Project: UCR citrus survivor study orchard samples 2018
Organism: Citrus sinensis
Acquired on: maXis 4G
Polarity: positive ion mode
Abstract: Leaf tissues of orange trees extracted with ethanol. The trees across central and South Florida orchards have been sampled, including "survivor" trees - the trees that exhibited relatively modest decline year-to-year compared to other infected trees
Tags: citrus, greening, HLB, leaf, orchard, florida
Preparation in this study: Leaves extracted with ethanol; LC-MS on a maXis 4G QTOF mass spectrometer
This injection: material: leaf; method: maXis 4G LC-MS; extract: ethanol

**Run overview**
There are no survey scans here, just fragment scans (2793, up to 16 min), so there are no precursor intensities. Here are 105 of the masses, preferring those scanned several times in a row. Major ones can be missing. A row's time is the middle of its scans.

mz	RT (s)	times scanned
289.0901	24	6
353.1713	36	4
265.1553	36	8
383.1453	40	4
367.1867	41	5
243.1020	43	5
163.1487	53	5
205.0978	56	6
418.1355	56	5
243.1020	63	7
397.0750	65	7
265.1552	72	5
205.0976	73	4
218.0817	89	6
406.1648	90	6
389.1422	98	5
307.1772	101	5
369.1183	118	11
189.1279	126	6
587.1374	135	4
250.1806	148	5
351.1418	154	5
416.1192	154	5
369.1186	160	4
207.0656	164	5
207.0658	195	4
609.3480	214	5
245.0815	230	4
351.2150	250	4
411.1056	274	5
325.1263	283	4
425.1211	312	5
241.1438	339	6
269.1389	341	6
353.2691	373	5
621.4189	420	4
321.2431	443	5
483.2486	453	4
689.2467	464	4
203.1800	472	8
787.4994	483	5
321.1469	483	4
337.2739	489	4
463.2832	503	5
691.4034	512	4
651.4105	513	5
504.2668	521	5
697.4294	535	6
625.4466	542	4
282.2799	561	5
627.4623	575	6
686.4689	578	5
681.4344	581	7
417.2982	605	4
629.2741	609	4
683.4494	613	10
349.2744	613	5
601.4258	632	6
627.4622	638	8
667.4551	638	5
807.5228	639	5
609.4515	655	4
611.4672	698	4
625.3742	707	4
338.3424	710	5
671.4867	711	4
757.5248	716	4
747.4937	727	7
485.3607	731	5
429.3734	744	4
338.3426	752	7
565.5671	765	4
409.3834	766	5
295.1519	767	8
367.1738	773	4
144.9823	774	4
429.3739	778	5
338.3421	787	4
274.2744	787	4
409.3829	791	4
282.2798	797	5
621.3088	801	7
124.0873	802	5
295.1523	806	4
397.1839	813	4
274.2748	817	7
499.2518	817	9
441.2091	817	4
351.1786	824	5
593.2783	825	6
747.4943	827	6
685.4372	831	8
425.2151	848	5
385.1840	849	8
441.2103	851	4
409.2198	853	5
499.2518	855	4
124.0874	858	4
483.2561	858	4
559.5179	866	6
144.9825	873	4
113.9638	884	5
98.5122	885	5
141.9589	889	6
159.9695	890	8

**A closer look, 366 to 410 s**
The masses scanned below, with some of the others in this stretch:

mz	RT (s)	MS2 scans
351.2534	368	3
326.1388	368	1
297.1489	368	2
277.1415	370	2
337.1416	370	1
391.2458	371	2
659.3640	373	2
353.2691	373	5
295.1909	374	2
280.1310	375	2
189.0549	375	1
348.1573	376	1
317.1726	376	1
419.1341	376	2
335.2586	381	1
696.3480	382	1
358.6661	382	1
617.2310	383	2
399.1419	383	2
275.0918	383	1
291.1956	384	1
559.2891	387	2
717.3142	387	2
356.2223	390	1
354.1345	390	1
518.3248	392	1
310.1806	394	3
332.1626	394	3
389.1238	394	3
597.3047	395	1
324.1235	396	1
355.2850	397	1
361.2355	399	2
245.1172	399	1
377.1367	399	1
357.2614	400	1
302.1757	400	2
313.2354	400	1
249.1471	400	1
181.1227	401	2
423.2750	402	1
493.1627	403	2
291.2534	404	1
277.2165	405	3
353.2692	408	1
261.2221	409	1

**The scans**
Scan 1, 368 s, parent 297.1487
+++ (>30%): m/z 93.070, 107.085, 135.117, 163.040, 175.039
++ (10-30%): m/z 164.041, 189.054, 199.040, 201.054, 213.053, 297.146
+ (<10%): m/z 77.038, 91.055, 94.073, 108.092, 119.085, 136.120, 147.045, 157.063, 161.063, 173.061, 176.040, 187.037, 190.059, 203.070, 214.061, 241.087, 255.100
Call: Ion formula C19H21O3+; adduct and structure open. Estimated probability 1.00. Class: Prenol lipids.

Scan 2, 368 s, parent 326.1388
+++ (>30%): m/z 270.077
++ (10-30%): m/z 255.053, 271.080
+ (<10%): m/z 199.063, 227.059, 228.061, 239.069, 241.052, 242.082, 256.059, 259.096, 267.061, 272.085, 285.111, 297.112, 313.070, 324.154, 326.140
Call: Ion formula C19H20NO4+; adduct and structure open. Estimated probability 1.00.
Chance of each structure for C19H19NO4 [M+H]+:
- Junosine, CC(C)=CCc1c(O)cc2c(c1O)c(=O)c1cccc(O)c1n2C (22%)
- Buxifoliadine C, COc1cc2[nH]c3c(O)cccc3c(=O)c2c(O)c1CC=C(C)C (10%)
- Glycocitrine-I, CC(C)=CCc1c(O)cc(O)c2c(=O)c3cccc(O)c3n(C)c12 (6%)
- none of these (62%)

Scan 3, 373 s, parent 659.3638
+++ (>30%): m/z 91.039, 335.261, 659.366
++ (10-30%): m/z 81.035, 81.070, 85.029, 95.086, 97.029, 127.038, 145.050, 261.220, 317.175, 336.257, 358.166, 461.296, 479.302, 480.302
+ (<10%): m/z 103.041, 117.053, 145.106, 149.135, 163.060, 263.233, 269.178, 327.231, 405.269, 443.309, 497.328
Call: Ion formula C33H55O13+; adduct and structure open. This scan alone may not settle the call.

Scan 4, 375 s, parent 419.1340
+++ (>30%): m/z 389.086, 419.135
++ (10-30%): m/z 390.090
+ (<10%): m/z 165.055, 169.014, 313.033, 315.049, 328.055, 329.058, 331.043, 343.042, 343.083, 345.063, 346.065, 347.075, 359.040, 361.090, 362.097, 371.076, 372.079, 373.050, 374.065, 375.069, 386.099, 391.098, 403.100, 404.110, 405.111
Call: [M+H]+ of C21H22O9; a weak lead is 7-Hydroxy-3,3',4',5,6,8-hexamethoxyflavone, COc1ccc(-c2oc3c(OC)c(O)c(OC)c(OC)c3c(=O)c2OC)cc1OC or something close to it. Estimated probability 0.53. Class: Flavonoids.

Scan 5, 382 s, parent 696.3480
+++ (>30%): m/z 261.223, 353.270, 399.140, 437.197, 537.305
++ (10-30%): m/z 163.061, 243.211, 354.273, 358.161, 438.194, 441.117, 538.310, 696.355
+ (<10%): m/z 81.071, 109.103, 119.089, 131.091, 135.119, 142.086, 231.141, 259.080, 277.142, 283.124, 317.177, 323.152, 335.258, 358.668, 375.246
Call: Level 4: C39H43F2N7O3 | [M+H]+.

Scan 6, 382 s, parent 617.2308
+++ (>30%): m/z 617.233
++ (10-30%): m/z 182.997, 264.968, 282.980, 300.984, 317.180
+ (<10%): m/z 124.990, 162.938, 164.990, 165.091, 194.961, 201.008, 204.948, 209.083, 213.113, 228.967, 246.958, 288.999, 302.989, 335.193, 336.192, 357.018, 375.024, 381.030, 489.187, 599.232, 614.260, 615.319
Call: Candidate ion formulas, none certain: C26H41N4O9S2+ 0.11.

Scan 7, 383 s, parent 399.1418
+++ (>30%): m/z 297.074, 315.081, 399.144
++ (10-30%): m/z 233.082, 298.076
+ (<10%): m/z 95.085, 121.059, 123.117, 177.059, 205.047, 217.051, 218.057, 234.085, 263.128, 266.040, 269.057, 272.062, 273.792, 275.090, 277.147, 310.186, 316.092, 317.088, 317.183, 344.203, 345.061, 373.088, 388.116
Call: Likely formula C20H24O7 ([M+Na]+, ion C20H24NaO7+). Estimated probability 0.95. Class: Coumarins and derivatives.

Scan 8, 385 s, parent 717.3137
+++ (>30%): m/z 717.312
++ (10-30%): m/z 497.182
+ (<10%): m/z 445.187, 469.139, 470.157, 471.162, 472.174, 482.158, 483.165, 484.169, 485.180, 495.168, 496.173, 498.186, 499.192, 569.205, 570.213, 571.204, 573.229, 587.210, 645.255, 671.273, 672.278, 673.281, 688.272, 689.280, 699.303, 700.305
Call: Neutral losses: H2O to 699.303, C2H6O to 671.273.

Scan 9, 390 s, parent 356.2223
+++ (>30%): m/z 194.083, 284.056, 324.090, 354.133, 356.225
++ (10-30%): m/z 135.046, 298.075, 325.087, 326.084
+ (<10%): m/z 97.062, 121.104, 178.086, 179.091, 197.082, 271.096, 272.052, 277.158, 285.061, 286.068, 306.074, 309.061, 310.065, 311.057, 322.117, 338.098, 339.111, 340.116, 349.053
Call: Best ion formula, uncertain: C22H30NO3+. This scan alone may not settle the call. Some main peaks are unassigned, so the spectrum may be mixed.

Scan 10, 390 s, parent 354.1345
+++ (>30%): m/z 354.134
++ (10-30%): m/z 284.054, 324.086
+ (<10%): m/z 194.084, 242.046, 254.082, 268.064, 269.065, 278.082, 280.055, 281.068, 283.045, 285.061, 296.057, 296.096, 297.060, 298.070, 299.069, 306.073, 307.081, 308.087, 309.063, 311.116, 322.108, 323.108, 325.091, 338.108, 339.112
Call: Neutral losses: CH4O to 322.108. Ion formula C20H20NO5+; adduct and structure open.

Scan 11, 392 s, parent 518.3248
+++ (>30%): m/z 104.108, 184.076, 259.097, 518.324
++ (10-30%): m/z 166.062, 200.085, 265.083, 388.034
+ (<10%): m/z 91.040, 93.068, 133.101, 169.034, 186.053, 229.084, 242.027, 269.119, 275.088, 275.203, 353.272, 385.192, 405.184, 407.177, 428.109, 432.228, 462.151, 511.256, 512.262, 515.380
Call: Tentatively the lipid LPC 18:3 (C26H48NO7P, [M+H]+). Estimated probability 0.58.

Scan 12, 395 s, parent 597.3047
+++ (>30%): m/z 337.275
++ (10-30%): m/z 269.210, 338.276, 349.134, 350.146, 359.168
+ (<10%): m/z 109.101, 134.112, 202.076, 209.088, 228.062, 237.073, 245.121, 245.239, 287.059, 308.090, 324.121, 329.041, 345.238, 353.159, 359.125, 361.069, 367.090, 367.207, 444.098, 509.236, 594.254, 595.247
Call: Tentatively the lipid LPI 18:2 (C27H49O12P, [M+H]+). This scan alone may not settle the call. Estimated probability 0.59.

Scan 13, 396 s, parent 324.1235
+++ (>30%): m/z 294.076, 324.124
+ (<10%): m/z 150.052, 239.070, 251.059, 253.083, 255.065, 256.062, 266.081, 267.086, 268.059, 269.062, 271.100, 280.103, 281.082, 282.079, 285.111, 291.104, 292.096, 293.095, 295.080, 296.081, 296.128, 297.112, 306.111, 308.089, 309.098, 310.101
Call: Ion formula C19H18NO4+; adduct and structure open. Estimated probability 1.00. Class: Quinolines and derivatives.

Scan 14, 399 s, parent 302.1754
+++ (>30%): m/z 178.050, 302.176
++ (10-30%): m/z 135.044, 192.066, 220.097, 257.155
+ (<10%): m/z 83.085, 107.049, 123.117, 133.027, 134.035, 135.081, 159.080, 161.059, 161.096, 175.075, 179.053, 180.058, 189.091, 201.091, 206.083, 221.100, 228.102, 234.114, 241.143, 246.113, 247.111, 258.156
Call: Likely formula C18H23NO3 ([M+H]+, ion C18H24NO3+). Estimated probability 0.98. Class: Prenol lipids.

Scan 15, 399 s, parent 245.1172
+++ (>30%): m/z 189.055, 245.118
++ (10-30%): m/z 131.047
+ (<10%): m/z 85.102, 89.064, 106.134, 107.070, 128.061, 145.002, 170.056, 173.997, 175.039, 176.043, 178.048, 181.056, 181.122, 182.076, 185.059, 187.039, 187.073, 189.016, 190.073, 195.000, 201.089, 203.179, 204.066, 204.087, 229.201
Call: Neutral losses: C4H8 to 189.055. [M+H]+ of C15H16O3; best candidate, uncertain: Osthole, COc1ccc2ccc(=O)oc2c1CC=C(C)C. Estimated probability 0.58. Class: Coumarins and derivatives.
Chance of each structure:
- Osthole, COc1ccc2ccc(=O)oc2c1CC=C(C)C as [M+H]+ (58%)
- 7-methoxy-8-pent-2-enylchromen-2-one, CCC=CCc1c(OC)ccc2ccc(=O)oc12 as [M+H]+ (4%)
- Osthol, COc1ccc2ccc(=O)oc2c1CCC(C)(C)O as [M+H-H2O]+ (3%)
- none of these (35%)

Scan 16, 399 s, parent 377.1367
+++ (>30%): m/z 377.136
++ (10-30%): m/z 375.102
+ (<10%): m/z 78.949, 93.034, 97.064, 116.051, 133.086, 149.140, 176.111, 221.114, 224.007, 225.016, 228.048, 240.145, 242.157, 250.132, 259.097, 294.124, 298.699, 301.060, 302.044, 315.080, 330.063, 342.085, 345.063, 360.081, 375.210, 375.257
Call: Best ion formula, uncertain: C21H22NaO5+.

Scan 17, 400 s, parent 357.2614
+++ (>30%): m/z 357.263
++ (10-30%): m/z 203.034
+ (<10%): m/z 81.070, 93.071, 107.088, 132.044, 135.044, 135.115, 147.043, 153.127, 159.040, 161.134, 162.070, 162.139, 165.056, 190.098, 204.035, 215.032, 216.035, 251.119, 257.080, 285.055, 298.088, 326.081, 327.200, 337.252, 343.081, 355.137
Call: Best ion formula, uncertain: C18H38NaO5+. Another ion of the same compound would help confirm this.

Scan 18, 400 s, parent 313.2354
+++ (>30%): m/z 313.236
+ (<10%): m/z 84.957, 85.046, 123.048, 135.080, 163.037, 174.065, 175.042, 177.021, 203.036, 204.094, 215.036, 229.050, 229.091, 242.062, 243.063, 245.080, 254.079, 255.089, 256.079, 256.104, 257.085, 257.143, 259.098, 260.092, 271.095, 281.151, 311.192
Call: Ion formula C16H34NaO4+; adduct and structure open. Another ion of the same compound would help confirm this.

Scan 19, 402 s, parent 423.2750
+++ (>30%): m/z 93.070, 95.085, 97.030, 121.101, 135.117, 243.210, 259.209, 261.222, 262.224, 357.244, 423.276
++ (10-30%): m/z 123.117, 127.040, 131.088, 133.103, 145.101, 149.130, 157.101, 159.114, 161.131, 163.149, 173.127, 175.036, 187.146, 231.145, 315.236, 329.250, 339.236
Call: Neutral losses: C6H10O5 to 261.222, C6H12O6 to 243.210. Ion formula C24H39O6+; adduct and structure open.

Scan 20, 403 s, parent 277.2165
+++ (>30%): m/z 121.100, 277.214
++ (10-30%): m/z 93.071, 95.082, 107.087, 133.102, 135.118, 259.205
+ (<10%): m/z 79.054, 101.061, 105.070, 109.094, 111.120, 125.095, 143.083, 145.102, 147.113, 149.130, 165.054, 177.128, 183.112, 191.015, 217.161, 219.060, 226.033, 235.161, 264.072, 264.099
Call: Neutral losses: H2O to 259.205. Small ions: 145.102 C11H13+, 133.102 C10H13+, 105.070 C8H9+.

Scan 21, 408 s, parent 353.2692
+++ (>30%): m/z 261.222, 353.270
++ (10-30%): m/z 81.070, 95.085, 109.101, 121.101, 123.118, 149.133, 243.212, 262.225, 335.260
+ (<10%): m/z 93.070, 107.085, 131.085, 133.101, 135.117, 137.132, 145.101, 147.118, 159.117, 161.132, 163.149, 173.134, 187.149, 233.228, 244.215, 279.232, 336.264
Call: Likely formula C21H36O4 ([M+H]+, ion C21H37O4+). Estimated probability 1.00.

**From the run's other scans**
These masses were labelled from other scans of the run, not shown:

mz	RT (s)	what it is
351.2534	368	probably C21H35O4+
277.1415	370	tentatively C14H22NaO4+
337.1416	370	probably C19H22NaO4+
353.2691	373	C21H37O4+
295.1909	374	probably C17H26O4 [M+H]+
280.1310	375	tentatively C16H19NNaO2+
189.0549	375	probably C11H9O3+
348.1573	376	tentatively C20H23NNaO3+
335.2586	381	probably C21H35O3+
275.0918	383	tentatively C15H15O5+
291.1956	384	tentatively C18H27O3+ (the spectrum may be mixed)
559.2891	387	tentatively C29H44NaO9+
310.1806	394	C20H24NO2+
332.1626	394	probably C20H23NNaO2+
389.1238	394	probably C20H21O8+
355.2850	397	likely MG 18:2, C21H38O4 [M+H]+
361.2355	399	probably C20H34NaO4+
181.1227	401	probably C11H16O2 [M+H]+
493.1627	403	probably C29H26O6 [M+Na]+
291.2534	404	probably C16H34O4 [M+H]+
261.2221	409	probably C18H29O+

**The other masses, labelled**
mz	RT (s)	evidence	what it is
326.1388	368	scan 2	C19H20NO4+
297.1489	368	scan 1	C19H21O3+
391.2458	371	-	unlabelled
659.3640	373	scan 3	probably C33H55O13+
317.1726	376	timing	probably [M+Na]+ of the molecule that gives 295.1909 (C17H26O4)
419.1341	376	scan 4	tentatively 7-Hydroxy-3,3',4',5,6,8-hexamethoxyflavone or an isomer, C21H22O9 [M+H]+
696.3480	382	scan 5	probably C39H43F2N7O3 [M+H]+
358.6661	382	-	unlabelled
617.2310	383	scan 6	unlabelled
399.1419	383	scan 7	probably C20H24O7 [M+Na]+
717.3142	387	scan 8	unlabelled
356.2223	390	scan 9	tentatively C22H30NO3+ (the spectrum may be mixed)
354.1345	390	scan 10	probably C20H20NO5+
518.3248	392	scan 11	tentatively LPC 18:3, C26H48NO7P [M+H]+
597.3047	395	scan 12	tentatively LPI 18:2, C27H49O12P [M+H]+
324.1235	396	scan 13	C19H18NO4+
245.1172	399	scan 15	tentatively Osthole, C15H16O3 [M+H]+
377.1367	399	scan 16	tentatively C21H22NaO5+
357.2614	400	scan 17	tentatively C18H38NaO5+
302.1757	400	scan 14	probably C18H23NO3 [M+H]+
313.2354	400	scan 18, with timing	probably [M+Na]+ of the molecule that gives 291.2534 (C16H34O4)
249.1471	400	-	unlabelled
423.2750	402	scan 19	probably C24H39O6+
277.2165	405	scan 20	unlabelled
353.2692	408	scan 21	probably C21H36O4 [M+H]+

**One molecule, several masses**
- At 374 s, 2 masses probably come from one molecule, C17H26O4: 295.1909 [M+H]+ and 317.1726 [M+Na]+.
- At 404 s, 2 masses probably come from one molecule, C16H34O4: 291.2534 [M+H]+ and 313.2354 [M+Na]+.